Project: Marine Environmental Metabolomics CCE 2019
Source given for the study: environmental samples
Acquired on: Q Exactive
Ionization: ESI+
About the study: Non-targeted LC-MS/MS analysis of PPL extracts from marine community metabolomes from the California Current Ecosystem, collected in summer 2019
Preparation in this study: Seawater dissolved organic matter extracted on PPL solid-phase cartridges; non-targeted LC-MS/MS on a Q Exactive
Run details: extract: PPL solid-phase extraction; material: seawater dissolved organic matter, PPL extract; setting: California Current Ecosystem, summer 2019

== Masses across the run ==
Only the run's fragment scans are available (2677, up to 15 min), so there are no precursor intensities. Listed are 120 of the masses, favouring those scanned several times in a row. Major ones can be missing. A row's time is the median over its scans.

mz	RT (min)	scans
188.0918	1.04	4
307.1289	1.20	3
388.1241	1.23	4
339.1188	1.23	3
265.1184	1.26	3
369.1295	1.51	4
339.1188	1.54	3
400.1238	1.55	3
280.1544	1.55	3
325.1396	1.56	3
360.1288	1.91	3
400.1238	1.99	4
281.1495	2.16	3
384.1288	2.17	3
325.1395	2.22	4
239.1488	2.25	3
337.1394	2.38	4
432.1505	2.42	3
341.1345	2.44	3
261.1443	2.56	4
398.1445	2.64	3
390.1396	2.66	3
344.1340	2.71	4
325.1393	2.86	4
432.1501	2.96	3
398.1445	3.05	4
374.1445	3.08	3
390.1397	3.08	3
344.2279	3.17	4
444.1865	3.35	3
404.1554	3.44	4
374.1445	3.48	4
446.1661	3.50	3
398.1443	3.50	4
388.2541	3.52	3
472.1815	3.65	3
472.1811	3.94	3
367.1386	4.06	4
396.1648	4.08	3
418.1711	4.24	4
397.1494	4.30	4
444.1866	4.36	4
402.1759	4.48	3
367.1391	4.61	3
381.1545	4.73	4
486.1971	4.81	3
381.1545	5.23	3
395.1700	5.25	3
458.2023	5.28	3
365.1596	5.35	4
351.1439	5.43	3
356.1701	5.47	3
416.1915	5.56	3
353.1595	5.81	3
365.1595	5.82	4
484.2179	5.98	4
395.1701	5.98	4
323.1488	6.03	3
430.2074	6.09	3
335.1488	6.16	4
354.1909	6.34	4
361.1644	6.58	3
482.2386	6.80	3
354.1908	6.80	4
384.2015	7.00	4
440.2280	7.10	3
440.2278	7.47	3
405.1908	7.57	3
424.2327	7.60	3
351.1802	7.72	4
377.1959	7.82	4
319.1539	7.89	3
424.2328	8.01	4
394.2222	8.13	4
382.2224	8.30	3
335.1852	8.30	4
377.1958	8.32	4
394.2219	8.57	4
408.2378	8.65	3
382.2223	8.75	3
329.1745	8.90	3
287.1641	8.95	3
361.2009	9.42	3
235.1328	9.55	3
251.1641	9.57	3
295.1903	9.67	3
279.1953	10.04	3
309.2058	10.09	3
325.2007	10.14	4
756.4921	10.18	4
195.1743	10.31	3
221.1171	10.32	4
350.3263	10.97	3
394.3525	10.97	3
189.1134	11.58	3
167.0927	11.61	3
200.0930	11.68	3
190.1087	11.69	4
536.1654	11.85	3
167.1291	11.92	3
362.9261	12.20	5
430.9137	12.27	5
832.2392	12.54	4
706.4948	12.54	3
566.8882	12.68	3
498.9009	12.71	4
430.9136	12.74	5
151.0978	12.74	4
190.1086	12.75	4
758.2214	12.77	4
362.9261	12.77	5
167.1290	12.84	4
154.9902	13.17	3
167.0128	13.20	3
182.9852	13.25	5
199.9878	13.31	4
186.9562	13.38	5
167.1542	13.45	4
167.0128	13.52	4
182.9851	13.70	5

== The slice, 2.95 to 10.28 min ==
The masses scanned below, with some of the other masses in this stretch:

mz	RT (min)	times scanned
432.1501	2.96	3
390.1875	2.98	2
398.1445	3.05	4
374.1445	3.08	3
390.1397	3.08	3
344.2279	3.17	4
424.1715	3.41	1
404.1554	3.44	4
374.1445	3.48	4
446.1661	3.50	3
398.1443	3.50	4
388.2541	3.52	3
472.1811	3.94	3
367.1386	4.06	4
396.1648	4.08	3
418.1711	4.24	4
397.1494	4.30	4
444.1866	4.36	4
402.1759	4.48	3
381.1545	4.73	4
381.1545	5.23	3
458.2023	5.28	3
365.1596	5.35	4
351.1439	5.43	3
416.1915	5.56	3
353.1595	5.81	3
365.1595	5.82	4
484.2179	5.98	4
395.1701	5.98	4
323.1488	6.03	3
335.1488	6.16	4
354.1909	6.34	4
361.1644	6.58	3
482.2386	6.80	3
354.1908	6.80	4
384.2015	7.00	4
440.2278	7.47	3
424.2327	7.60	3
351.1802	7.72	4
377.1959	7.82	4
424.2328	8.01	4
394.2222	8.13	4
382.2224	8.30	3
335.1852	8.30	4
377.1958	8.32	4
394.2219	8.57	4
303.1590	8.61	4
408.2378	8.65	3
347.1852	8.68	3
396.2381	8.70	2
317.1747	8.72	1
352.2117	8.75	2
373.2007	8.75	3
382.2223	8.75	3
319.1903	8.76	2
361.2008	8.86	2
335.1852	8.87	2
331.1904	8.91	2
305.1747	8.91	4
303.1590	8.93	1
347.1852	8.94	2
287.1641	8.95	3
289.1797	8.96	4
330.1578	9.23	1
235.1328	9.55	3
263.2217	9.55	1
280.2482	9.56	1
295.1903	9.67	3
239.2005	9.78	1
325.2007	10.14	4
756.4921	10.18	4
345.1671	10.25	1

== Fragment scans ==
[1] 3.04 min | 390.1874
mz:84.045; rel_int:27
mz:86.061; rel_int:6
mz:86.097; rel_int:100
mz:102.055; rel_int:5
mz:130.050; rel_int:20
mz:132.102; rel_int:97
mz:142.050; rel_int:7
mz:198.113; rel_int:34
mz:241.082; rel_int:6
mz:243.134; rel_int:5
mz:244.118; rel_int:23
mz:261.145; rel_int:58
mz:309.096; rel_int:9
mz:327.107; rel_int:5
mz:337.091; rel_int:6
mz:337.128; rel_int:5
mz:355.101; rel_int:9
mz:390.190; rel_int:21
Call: Likely formula C16H27N3O8 ([M+H]+, ion C16H28N3O8+). (p = 0.98). Class: Carboxylic acids and derivatives.
Peaks:
- 84.045: C4H6NO+
- 86.061: C4H8NO+
- 86.097: C5H12N+
- 102.055: C4H8NO2+
- 130.050: C5H8NO3+
- 132.102: C6H14NO2+
- 142.050: C6H8NO3+
- 198.113: C10H16NO3+ loss of C6H12N2O5
- 241.082: C10H13N2O5+ loss of C6H15NO3
- 243.134: C11H19N2O4+ loss of C5H9NO4
- 244.118: C11H18NO5+ loss of C5H10N2O3
- 261.145: C11H21N2O5+ loss of C5H7NO3
- 390.190: C16H28N3O8+ precursor
Candidates for C16H27N3O8 [M+H]+, with the chance of each:
- CC(C)CC(NC(=O)CCC(NC(=O)CCC(N)C(=O)O)C(=O)O)C(=O)O (in silico), p=19%
- not listed, p=81%

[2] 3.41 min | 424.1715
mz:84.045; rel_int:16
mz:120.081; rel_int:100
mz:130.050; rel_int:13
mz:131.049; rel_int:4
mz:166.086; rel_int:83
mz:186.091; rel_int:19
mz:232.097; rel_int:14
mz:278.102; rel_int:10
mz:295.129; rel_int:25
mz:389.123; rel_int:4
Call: Likely formula C19H25N3O8 ([M+H]+, ion C19H26N3O8+). (p = 0.99). Class: Carboxylic acids and derivatives.
Peaks:
- 84.045: C4H6NO+
- 120.081: C8H10N+
- 130.050: C5H8NO3+
- 131.049: C9H7O+
- 166.086: C9H12NO2+
- 186.091: C12H12NO+
- 232.097: C13H14NO3+ loss of C6H12N2O5
- 278.102: C14H16NO5+ loss of C5H10N2O3
- 295.129: C14H19N2O5+ loss of C5H7NO3
Candidates for C19H25N3O8 [M+H]+, with the chance of each:
- NC(CCC(=O)NC(CCC(=O)NC(Cc1ccccc1)C(=O)O)C(=O)O)C(=O)O (in silico), p=17%
- NC(CCC(=O)NC(CCC(=O)O)C(=O)NC(Cc1ccccc1)C(=O)O)C(=O)O (in silico), p=3%
- not listed, p=80%

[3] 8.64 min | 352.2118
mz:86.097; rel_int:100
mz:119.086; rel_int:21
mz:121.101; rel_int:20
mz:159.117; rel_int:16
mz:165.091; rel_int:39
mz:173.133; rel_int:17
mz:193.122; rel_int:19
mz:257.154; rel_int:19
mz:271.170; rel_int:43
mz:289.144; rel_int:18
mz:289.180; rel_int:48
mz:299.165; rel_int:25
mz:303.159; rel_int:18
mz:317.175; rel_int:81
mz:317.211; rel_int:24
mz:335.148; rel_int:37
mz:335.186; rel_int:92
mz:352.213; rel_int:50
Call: Composition C19H30NO5+; not identified further. (p = 1.00).
Peaks:
- 119.086: C9H11+
- 121.101: C9H13+
- 159.117: C12H15+ loss of C7H15NO5
- 165.091: C10H13O2+ loss of C9H17NO3
- 173.133: C13H17+ loss of C6H13NO5
- 193.122: C12H17O2+ loss of C7H13NO3
- 257.154: C17H21O2+
- 271.170: C18H23O2+
- 289.144: C17H21O4+
- 289.180: C18H25O3+ loss of CH5NO2
- 299.165: C19H23O3+ loss of 2 H2O + NH3
- 303.159: C18H23O4+
- 317.175: C19H25O4+ loss of H2O + NH3
- 335.186: C19H27O5+ loss of NH3
- 352.213: C19H30NO5+ precursor

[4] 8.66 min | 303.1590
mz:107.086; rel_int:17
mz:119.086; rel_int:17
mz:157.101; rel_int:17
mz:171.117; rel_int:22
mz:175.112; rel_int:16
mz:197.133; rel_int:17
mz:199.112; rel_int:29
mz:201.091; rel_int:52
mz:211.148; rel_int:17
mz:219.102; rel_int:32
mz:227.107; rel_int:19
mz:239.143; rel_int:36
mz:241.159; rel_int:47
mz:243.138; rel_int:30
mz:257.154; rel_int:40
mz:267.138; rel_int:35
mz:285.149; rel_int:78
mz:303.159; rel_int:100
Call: Composition C18H23O4+; not identified further. (p = 1.00).
Peaks:
- 107.086: C8H11+ loss of C10H12O4
- 119.086: C9H11+ loss of C9H12O4
- 171.117: C13H15+ loss of C5H8O4
- 175.112: C12H15O+ loss of C6H8O3
- 197.133: C15H17+ loss of C3H6O4
- 199.112: C14H15O+ loss of C4H8O3
- 201.091: C13H13O2+ loss of C5H10O2
- 219.102: C13H15O3+ loss of C5H8O
- 227.107: C15H15O2+ loss of C3H8O2
- 239.143: C17H19O+ loss of CH2O2 + H2O
- 241.159: C17H21O+ loss of CH2O3
- 243.138: C16H19O2+ loss of C2H4O2
- 257.154: C17H21O2+ loss of CH2O2
- 267.138: C18H19O2+ loss of 2 H2O
- 285.149: C18H21O3+ loss of H2O
- 303.159: C18H23O4+ precursor

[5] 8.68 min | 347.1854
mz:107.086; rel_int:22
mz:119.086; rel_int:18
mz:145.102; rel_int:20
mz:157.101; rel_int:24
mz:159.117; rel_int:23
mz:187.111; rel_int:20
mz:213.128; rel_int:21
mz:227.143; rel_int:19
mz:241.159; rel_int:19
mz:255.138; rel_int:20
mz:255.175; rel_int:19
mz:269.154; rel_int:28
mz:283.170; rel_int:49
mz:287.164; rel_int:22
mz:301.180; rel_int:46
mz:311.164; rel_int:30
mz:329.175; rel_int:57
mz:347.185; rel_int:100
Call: Composition C20H27O5+; not identified further. (p = 1.00).
Peaks:
- 107.086: C8H11+
- 119.086: C9H11+
- 159.117: C12H15+ loss of C8H12O5
- 213.128: C15H17O+ loss of C5H10O4
- 227.143: C16H19O+ loss of C4H8O4
- 241.159: C17H21O+ loss of C3H6O4
- 255.138: C17H19O2+ loss of C3H8O3
- 255.175: C18H23O+ loss of C2H4O4
- 269.154: C18H21O2+ loss of C2H6O3
- 283.170: C19H23O2+ loss of CH2O2 + H2O
- 301.180: C19H25O3+ loss of CH2O2
- 329.175: C20H25O4+ loss of H2O
- 347.185: C20H27O5+ precursor

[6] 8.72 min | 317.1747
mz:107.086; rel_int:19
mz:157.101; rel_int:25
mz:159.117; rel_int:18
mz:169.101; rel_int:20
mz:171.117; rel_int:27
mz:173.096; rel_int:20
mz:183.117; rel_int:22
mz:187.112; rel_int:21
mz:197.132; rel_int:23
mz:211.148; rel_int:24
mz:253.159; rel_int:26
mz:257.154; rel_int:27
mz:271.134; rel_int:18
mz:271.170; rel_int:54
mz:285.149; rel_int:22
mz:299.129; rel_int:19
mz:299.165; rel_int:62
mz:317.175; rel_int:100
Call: Composition C19H25O4+; not identified further. (p = 1.00).
Peaks:
- 107.086: C8H11+
- 159.117: C12H15+ loss of C7H10O4
- 169.101: C13H13+ loss of C6H12O4
- 171.117: C13H15+ loss of C6H10O4
- 183.117: C14H15+ loss of C5H10O4
- 187.112: C13H15O+ loss of C6H10O3
- 197.132: C15H17+ loss of C4H8O4
- 211.148: C16H19+ loss of C3H6O4
- 253.159: C18H21O+ loss of CH2O2 + H2O
- 257.154: C17H21O2+ loss of C2H4O2
- 271.134: C17H19O3+ loss of C2H6O
- 271.170: C18H23O2+ loss of CH2O2
- 285.149: C18H21O3+ loss of CH4O
- 299.165: C19H23O3+ loss of H2O
- 317.175: C19H25O4+ precursor

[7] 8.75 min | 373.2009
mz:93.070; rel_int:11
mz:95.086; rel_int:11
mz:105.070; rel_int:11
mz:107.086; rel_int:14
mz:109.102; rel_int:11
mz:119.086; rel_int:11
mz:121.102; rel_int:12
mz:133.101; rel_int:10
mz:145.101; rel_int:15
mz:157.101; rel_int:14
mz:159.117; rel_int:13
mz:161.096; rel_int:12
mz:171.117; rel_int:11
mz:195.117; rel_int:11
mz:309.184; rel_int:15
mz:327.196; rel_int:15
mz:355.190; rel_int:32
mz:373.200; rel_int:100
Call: Composition C22H29O5+; not identified further. (p = 1.00).
Peaks:
- 93.070: C7H9+
- 95.086: C7H11+
- 105.070: C8H9+
- 107.086: C8H11+
- 109.102: C8H13+
- 119.086: C9H11+
- 121.102: C9H13+
- 133.101: C10H13+
- 159.117: C12H15+
- 161.096: C11H13O+
- 171.117: C13H15+
- 195.117: C15H15+ loss of C7H14O5
- 327.196: C21H27O3+ loss of CH2O2
- 355.190: C22H27O4+ loss of H2O
- 373.200: C22H29O5+ precursor

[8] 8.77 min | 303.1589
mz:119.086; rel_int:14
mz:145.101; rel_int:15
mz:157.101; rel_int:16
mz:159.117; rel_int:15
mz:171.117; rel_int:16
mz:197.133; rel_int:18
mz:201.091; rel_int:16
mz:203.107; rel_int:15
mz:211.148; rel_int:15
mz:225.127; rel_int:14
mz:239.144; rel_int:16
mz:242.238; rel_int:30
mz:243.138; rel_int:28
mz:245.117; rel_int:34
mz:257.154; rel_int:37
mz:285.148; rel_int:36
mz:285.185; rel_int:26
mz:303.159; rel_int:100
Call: Composition C18H23O4+; not identified further. (p = 0.99).
Peaks:
- 119.086: C9H11+ loss of C9H12O4
- 159.117: C12H15+ loss of C6H8O4
- 171.117: C13H15+ loss of C5H8O4
- 197.133: C15H17+ loss of C3H6O4
- 201.091: C13H13O2+ loss of C5H10O2
- 203.107: C13H15O2+ loss of C5H8O2
- 211.148: C16H19+ loss of C2H4O4
- 225.127: C16H17O+ loss of C2H6O3
- 239.144: C17H19O+ loss of CH2O2 + H2O
- 243.138: C16H19O2+ loss of C2H4O2
- 245.117: C15H17O3+ loss of C3H6O
- 257.154: C17H21O2+ loss of CH2O2
- 285.148: C18H21O3+ loss of H2O
- 303.159: C18H23O4+ precursor

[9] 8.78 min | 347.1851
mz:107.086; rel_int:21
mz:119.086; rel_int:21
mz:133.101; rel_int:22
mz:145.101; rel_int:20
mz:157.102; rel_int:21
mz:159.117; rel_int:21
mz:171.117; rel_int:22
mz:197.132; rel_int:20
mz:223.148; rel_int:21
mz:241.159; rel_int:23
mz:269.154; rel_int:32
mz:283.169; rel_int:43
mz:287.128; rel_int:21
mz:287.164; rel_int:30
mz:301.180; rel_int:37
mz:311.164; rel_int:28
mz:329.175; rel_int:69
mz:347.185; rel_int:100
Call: Composition C20H27O5+; not identified further. (p = 1.00).
Peaks:
- 107.086: C8H11+
- 119.086: C9H11+
- 133.101: C10H13+
- 159.117: C12H15+ loss of C8H12O5
- 171.117: C13H15+ loss of C7H12O5
- 197.132: C15H17+ loss of C5H10O5
- 223.148: C17H19+ loss of C3H8O5
- 241.159: C17H21O+ loss of C3H6O4
- 269.154: C18H21O2+ loss of C2H6O3
- 283.169: C19H23O2+ loss of CH2O2 + H2O
- 287.128: C17H19O4+ loss of C3H8O
- 301.180: C19H25O3+ loss of CH2O2
- 329.175: C20H25O4+ loss of H2O
- 347.185: C20H27O5+ precursor

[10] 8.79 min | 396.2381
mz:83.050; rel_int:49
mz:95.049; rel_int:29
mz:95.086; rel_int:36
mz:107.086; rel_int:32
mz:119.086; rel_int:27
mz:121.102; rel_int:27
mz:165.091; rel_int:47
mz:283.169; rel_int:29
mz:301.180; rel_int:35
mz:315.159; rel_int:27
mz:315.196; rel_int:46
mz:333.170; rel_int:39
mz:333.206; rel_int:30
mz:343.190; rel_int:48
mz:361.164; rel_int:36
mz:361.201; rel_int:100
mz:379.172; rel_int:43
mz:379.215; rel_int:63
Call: Likely formula C21H30O6 ([M+NH4]+, ion C21H34NO6+). (p = 0.96).
Peaks:
- 83.050: C5H7O+
- 95.049: C6H7O+
- 95.086: C7H11+
- 107.086: C8H11+
- 119.086: C9H11+
- 121.102: C9H13+
- 165.091: C10H13O2+
- 283.169: C19H23O2+
- 315.196: C20H27O3+
- 361.201: C21H29O5+ loss of H2O + NH3

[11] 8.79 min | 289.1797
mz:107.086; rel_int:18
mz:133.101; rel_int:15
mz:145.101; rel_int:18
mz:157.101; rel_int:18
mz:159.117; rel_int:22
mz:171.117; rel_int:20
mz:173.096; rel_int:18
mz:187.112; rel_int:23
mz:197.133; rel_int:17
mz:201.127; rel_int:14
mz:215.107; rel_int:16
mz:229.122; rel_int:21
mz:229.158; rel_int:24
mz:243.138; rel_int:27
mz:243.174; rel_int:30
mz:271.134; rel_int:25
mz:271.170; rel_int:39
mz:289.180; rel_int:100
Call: Composition C18H25O3+; not identified further. (p = 1.00).
Peaks:
- 107.086: C8H11+ loss of C10H14O3
- 133.101: C10H13+ loss of C8H12O3
- 159.117: C12H15+ loss of C6H10O3
- 171.117: C13H15+ loss of C5H10O3
- 187.112: C13H15O+ loss of C5H10O2
- 197.133: C15H17+ loss of C3H8O3
- 201.127: C14H17O+ loss of C4H8O2
- 215.107: C14H15O2+ loss of C4H10O
- 229.122: C15H17O2+ loss of C3H8O
- 243.174: C17H23O+ loss of CH2O2
- 271.170: C18H23O2+ loss of H2O
- 289.180: C18H25O3+ precursor

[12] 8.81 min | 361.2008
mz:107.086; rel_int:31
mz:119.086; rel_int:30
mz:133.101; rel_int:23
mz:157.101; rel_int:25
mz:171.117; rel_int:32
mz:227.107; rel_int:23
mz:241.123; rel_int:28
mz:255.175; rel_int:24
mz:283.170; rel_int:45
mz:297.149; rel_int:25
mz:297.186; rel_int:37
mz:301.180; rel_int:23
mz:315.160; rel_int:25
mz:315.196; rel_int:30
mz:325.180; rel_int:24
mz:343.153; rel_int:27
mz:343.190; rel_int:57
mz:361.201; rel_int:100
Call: Composition C21H29O5+; not identified further. (p = 1.00).
Peaks:
- 107.086: C8H11+
- 119.086: C9H11+
- 133.101: C10H13+
- 171.117: C13H15+ loss of C8H14O5
- 227.107: C15H15O2+ loss of C6H14O3
- 241.123: C16H17O2+ loss of C5H12O3
- 255.175: C18H23O+ loss of C3H6O4
- 283.170: C19H23O2+ loss of C2H6O3
- 297.149: C19H21O3+
- 297.186: C20H25O2+ loss of CH2O2 + H2O
- 301.180: C19H25O3+ loss of C2H4O2
- 315.160: C19H23O4+ loss of C2H6O
- 315.196: C20H27O3+ loss of CH2O2
- 325.180: C21H25O3+ loss of 2 H2O
- 343.190: C21H27O4+ loss of H2O
- 361.201: C21H29O5+ precursor

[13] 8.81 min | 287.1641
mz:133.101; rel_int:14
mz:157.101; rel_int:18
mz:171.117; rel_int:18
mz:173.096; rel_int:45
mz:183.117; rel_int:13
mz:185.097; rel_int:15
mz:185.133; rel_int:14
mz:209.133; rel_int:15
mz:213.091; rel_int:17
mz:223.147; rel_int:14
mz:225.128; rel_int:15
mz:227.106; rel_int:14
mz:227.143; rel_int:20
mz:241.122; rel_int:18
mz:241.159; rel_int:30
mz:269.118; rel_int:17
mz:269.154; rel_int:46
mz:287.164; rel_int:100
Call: Composition C18H23O3+; not identified further. (p = 1.00).
Peaks:
- 133.101: C10H13+ loss of C8H10O3
- 171.117: C13H15+ loss of C5H8O3
- 183.117: C14H15+ loss of C4H8O3
- 185.097: C13H13O+ loss of C5H10O2
- 185.133: C14H17+ loss of C4H6O3
- 209.133: C16H17+ loss of C2H6O3
- 213.091: C14H13O2+ loss of C4H10O
- 225.128: C16H17O+ loss of C2H6O2
- 241.122: C16H17O2+ loss of C2H6O
- 241.159: C17H21O+ loss of CH2O2
- 269.154: C18H21O2+ loss of H2O
- 287.164: C18H23O3+ precursor

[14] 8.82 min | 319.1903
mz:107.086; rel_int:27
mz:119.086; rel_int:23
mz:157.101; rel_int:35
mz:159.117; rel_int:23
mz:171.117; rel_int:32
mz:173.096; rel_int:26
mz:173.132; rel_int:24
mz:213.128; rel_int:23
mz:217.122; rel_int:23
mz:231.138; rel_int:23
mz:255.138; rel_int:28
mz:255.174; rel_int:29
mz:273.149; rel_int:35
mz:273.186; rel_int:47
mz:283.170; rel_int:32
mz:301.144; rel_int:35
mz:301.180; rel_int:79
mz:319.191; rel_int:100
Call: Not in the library, but it fragments like parthenolide (C=C1C(=O)OC2C1CCC(C)=CCCC1(C)OC21) offset by +70.0419 = +C4H6O. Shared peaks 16, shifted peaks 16. So [M+H]+ of C19H26O4. The scaffold is a hypothesis.
Peaks:
- 107.086: C8H11+
- 119.086: C9H11+
- 159.117: C12H15+ loss of C7H12O4
- 171.117: C13H15+ loss of C6H12O4
- 213.128: C15H17O+ loss of C4H10O3
- 217.122: C14H17O2+ loss of C5H10O2
- 231.138: C15H19O2+ loss of C4H8O2
- 255.174: C18H23O+ loss of CH2O2 + H2O
- 273.149: C17H21O3+ loss of C2H6O
- 273.186: C18H25O2+ loss of CH2O2
- 283.170: C19H23O2+ loss of 2 H2O
- 301.180: C19H25O3+ loss of H2O
- 319.191: C19H27O4+ precursor

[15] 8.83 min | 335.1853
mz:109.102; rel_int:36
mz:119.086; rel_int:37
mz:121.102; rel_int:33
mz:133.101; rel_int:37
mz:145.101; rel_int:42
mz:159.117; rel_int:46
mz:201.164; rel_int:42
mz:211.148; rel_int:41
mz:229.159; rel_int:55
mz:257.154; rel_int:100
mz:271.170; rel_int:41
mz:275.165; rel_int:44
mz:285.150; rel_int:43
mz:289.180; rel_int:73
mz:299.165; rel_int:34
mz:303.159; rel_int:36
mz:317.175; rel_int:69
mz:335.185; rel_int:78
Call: Composition C19H27O5+; not identified further. (p = 1.00).
Peaks:
- 109.102: C8H13+
- 119.086: C9H11+
- 121.102: C9H13+
- 133.101: C10H13+
- 159.117: C12H15+ loss of C7H12O5
- 201.164: C15H21+ loss of C4H6O5
- 229.159: C16H21O+ loss of C3H6O4
- 257.154: C17H21O2+ loss of C2H6O3
- 271.170: C18H23O2+ loss of CH2O2 + H2O
- 275.165: C17H23O3+ loss of C2H4O2
- 285.150: C18H21O3+
- 289.180: C18H25O3+ loss of CH2O2
- 299.165: C19H23O3+ loss of 2 H2O
- 317.175: C19H25O4+ loss of H2O
- 335.185: C19H27O5+ precursor

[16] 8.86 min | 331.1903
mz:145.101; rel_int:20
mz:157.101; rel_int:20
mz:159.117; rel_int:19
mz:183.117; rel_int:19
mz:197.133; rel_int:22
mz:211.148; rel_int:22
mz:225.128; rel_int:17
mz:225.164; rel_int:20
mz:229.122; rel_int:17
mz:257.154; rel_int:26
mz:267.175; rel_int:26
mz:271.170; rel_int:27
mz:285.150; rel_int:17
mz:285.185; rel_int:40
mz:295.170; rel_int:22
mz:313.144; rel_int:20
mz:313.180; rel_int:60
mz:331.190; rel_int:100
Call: Composition C20H27O4+; not identified further. (p = 1.00).
Peaks:
- 159.117: C12H15+ loss of C8H12O4
- 183.117: C14H15+ loss of C6H12O4
- 197.133: C15H17+ loss of C5H10O4
- 211.148: C16H19+ loss of C4H8O4
- 225.128: C16H17O+ loss of C4H10O3
- 225.164: C17H21+ loss of C3H6O4
- 229.122: C15H17O2+ loss of C5H10O2
- 257.154: C17H21O2+ loss of C3H6O2
- 267.175: C19H23O+ loss of CH2O2 + H2O
- 271.170: C18H23O2+ loss of C2H4O2
- 285.150: C18H21O3+ loss of C2H6O
- 285.185: C19H25O2+ loss of CH2O2
- 295.170: C20H23O2+ loss of 2 H2O
- 313.180: C20H25O3+ loss of H2O
- 331.190: C20H27O4+ precursor

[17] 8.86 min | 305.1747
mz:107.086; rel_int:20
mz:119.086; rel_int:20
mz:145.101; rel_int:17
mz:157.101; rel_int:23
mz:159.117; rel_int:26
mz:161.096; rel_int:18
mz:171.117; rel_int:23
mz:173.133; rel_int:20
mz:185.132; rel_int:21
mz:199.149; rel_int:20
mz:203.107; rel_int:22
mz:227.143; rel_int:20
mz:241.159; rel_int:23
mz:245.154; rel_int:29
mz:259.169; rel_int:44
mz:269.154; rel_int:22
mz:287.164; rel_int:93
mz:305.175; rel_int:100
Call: Composition C18H25O4+; not identified further. (p = 1.00).
Peaks:
- 107.086: C8H11+ loss of C10H14O4
- 119.086: C9H11+ loss of C9H14O4
- 159.117: C12H15+ loss of C6H10O4
- 161.096: C11H13O+ loss of C7H12O3
- 171.117: C13H15+ loss of C5H10O4
- 173.133: C13H17+ loss of C5H8O4
- 185.132: C14H17+ loss of C4H8O4
- 199.149: C15H19+ loss of C3H6O4
- 203.107: C13H15O2+ loss of C5H10O2
- 227.143: C16H19O+ loss of C2H6O3
- 241.159: C17H21O+ loss of CH2O2 + H2O
- 245.154: C16H21O2+ loss of C2H4O2
- 259.169: C17H23O2+ loss of CH2O2
- 269.154: C18H21O2+ loss of 2 H2O
- 287.164: C18H23O3+ loss of H2O
- 305.175: C18H25O4+ precursor

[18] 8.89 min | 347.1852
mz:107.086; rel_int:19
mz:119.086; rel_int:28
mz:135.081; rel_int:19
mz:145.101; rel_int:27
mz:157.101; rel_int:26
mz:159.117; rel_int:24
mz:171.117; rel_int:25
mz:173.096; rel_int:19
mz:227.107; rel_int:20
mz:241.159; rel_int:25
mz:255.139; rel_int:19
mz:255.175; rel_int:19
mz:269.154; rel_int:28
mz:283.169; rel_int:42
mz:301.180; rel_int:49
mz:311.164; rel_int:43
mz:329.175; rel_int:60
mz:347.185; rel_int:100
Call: Composition C20H27O5+; not identified further. (p = 1.00).
Peaks:
- 107.086: C8H11+
- 119.086: C9H11+
- 135.081: C9H11O+
- 159.117: C12H15+ loss of C8H12O5
- 171.117: C13H15+ loss of C7H12O5
- 227.107: C15H15O2+ loss of C5H12O3
- 241.159: C17H21O+ loss of C3H6O4
- 255.139: C17H19O2+ loss of C3H8O3
- 255.175: C18H23O+ loss of C2H4O4
- 269.154: C18H21O2+ loss of C2H6O3
- 283.169: C19H23O2+ loss of CH2O2 + H2O
- 301.180: C19H25O3+ loss of CH2O2
- 311.164: C20H23O3+ loss of 2 H2O
- 329.175: C20H25O4+ loss of H2O
- 347.185: C20H27O5+ precursor

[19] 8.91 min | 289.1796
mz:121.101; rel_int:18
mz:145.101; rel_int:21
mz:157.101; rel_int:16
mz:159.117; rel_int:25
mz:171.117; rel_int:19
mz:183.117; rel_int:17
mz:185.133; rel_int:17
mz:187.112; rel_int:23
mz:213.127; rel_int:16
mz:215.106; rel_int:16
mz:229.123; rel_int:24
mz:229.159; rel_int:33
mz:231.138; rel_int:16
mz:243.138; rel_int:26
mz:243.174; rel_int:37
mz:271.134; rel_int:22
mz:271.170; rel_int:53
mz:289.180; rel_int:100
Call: Composition C18H25O3+; not identified further. (p = 0.96).
Peaks:
- 121.101: C9H13+ loss of C9H12O3
- 159.117: C12H15+ loss of C6H10O3
- 171.117: C13H15+ loss of C5H10O3
- 183.117: C14H15+ loss of C4H10O3
- 185.133: C14H17+ loss of C4H8O3
- 187.112: C13H15O+ loss of C5H10O2
- 213.127: C15H17O+ loss of C3H8O2
- 215.106: C14H15O2+ loss of C4H10O
- 229.123: C15H17O2+ loss of C3H8O
- 229.159: C16H21O+ loss of C2H4O2
- 231.138: C15H19O2+ loss of C3H6O
- 243.138: C16H19O2+ loss of C2H6O
- 243.174: C17H23O+ loss of CH2O2
- 271.170: C18H23O2+ loss of H2O
- 289.180: C18H25O3+ precursor

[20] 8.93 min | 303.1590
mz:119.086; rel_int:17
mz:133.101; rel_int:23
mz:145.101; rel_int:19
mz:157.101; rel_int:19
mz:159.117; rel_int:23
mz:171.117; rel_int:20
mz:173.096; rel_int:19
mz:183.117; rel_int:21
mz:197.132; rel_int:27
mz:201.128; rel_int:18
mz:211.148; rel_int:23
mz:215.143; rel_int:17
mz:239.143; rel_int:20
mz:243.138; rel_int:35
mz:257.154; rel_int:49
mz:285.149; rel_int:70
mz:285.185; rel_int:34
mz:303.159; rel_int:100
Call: Composition C18H23O4+; not identified further. (p = 1.00).
Peaks:
- 119.086: C9H11+ loss of C9H12O4
- 133.101: C10H13+ loss of C8H10O4
- 159.117: C12H15+ loss of C6H8O4
- 171.117: C13H15+ loss of C5H8O4
- 183.117: C14H15+ loss of C4H8O4
- 197.132: C15H17+ loss of C3H6O4
- 201.128: C14H17O+ loss of C4H6O3
- 215.143: C15H19O+ loss of C3H4O3
- 239.143: C17H19O+ loss of CH2O2 + H2O
- 257.154: C17H21O2+ loss of CH2O2
- 285.149: C18H21O3+ loss of H2O
- 303.159: C18H23O4+ precursor

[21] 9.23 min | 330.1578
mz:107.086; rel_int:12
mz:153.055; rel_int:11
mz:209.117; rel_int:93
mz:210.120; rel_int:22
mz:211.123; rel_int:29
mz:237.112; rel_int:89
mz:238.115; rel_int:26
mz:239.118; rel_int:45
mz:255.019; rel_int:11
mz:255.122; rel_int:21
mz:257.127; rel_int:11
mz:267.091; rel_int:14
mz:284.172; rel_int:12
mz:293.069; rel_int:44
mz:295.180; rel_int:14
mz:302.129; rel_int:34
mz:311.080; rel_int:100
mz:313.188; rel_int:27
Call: Mass differences fit C2H4 to 302.129. By mass alone: 153.055 C8H9O3+, 107.086 C8H11+.

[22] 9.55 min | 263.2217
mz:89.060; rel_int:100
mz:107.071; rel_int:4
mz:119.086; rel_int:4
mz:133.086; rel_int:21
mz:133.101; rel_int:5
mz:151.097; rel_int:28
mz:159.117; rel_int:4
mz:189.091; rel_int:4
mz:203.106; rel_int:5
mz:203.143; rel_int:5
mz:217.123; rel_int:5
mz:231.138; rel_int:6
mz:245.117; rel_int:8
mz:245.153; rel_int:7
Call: Tentatively 2-[2-(2-octoxyethoxy)ethoxy]ethanol, CCCCCCCCOCCOCCOCCO or a related isomer (C14H30O4, [M+H]+). (p = 0.51). Class: Organooxygen compounds.
Peaks:
- 107.071: C4H11O3+ loss of C10H20O
- 119.086: C9H11+
- 133.101: C10H13+
- 151.097: C6H15O4+ loss of C8H16
Candidates for C14H30O4 [M+H]+, with the chance of each:
- 2-[2-(2-octoxyethoxy)ethoxy]ethanol, CCCCCCCCOCCOCCOCCO, p=20%
- not listed, p=80%

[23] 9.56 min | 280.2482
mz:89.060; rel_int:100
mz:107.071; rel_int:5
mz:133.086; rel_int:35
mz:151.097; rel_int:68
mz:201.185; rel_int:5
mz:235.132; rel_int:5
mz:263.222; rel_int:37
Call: Appears at about the same time as scan 22, and the two masses fit one molecule, C14H30O4, as [M+H]+ there and [M+NH4]+ here. The ion is then C14H34NO4+.
Peaks:
- 107.071: C4H11O3+ loss of C10H23NO
- 151.097: C6H15O4+ loss of C8H19N
- 201.185: C12H25O2+
- 263.222: C14H31O4+ loss of NH3
Candidates for C14H30O4 [M+NH4]+, with the chance of each:
- 2-[2-(2-octoxyethoxy)ethoxy]ethanol, CCCCCCCCOCCOCCOCCO, p=43%
- not listed, p=57%

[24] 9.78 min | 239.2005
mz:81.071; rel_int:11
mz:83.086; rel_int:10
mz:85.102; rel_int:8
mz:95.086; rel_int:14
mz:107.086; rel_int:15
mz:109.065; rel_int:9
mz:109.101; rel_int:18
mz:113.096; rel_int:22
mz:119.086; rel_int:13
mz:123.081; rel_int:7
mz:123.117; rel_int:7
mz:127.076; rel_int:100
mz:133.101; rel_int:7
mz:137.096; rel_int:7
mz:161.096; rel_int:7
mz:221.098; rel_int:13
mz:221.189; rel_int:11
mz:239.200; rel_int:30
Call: Composition C15H27O2+; not identified further. (p = 0.99).
Peaks:
- 81.071: C6H9+ loss of C9H18O2
- 83.086: C6H11+ loss of C9H16O2
- 85.102: C6H13+ loss of C9H14O2
- 95.086: C7H11+ loss of C8H16O2
- 107.086: C8H11+ loss of C7H16O2
- 109.065: C7H9O+ loss of C8H18O
- 109.101: C8H13+ loss of C7H14O2
- 113.096: C7H13O+ loss of C8H14O
- 119.086: C9H11+
- 123.081: C8H11O+ loss of C7H16O
- 123.117: C9H15+ loss of C6H12O2
- 127.076: C7H11O2+ loss of C8H16
- 137.096: C9H13O+ loss of C6H14O
- 239.200: C15H27O2+ precursor

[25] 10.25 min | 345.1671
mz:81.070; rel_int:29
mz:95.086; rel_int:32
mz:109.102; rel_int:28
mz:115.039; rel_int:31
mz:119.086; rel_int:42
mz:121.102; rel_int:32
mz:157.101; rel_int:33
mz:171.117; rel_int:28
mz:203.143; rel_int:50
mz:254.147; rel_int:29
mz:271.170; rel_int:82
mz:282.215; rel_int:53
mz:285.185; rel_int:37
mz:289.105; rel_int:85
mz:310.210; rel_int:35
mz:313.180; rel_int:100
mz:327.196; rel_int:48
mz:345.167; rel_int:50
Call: Composition C18H26NaO5+; not identified further. This ion alone may not settle the call. (p = 0.94).
Peaks:
- 81.070: C6H9+
- 95.086: C7H11+
- 109.102: C8H13+
- 115.039: C5H7O3+
- 119.086: C9H11+
- 121.102: C9H13+
- 171.117: C13H15+ loss of C5H11NaO5
- 203.143: C14H19O+ loss of C4H7NaO4
- 271.170: C18H23O2+
- 289.105: C14H18NaO5+ loss of C4H8
- 345.167: C18H26NaO5+ precursor

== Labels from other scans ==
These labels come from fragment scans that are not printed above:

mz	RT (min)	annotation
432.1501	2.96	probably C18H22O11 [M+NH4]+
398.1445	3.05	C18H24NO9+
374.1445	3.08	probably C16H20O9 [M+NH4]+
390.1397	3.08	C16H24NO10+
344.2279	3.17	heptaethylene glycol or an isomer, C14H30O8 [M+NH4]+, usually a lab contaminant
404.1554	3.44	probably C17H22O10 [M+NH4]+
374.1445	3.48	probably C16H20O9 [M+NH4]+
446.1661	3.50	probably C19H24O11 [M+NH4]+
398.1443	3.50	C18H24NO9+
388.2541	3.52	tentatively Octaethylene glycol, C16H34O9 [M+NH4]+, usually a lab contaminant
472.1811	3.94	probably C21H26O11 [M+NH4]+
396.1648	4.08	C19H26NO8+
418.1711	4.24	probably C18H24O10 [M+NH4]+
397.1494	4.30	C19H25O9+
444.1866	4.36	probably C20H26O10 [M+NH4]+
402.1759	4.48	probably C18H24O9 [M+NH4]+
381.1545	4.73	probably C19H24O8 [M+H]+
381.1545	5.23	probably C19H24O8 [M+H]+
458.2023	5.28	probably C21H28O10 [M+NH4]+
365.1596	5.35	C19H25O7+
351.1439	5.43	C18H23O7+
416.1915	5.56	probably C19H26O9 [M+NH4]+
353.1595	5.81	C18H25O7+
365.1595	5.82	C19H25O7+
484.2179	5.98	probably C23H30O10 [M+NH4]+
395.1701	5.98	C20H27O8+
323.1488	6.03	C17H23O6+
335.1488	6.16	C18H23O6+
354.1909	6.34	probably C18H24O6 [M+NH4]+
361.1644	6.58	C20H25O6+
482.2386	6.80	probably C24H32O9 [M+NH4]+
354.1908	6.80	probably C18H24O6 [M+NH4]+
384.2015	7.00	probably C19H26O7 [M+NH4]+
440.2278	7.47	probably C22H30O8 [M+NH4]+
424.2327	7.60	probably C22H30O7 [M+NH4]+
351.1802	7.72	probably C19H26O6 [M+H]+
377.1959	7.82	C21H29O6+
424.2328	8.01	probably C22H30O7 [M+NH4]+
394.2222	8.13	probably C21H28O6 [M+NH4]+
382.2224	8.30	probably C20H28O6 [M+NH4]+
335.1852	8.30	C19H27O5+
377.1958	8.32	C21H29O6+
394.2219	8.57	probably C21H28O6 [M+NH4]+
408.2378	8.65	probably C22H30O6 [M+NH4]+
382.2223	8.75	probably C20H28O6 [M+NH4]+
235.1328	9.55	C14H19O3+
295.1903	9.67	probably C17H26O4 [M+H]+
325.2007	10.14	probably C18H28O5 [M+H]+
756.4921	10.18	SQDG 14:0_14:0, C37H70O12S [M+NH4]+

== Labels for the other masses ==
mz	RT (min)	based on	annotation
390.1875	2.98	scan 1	probably C16H27N3O8 [M+H]+
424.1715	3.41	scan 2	probably C19H25N3O8 [M+H]+
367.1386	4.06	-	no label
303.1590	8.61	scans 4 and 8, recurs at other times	C18H23O4+ (perhaps background, or a peak's tail)
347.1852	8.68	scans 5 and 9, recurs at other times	C20H27O5+ (perhaps background, or a peak's tail)
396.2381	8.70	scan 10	probably C21H30O6 [M+NH4]+
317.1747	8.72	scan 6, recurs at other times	C19H25O4+ (perhaps background, or a peak's tail)
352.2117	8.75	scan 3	C19H30NO5+
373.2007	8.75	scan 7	C22H29O5+
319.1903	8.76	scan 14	probably C19H26O4 [M+H]+
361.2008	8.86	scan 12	C21H29O5+
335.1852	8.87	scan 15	C19H27O5+
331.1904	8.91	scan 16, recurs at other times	C20H27O4+ (perhaps background, or a peak's tail)
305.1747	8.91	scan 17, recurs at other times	C18H25O4+ (perhaps background, or a peak's tail)
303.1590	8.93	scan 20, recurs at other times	C18H23O4+ (perhaps background, or a peak's tail)
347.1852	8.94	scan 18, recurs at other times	C20H27O5+ (perhaps background, or a peak's tail)
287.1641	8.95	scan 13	C18H23O3+
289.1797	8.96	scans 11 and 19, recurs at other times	C18H25O3+ (perhaps background, or a peak's tail)
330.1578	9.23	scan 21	no label
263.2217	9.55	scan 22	tentatively 2-[2-(2-octoxyethoxy)ethoxy]ethanol or an isomer, C14H30O4 [M+H]+, usually a lab contaminant
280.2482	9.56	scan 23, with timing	probably [M+NH4]+ of the molecule that gives 263.2217 (tentatively 2-[2-(2-octoxyethoxy)ethoxy]ethanol or an isomer), usually a lab contaminant
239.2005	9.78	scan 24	C15H27O2+
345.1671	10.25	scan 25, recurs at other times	probably C18H26NaO5+ (perhaps background, or a peak's tail)

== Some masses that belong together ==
- At 9.55 min, 2 masses probably come from one molecule, tentatively 2-[2-(2-octoxyethoxy)ethoxy]ethanol or an isomer (C14H30O4), usually a lab contaminant: 263.2217 [M+H]+ and 280.2482 [M+NH4]+.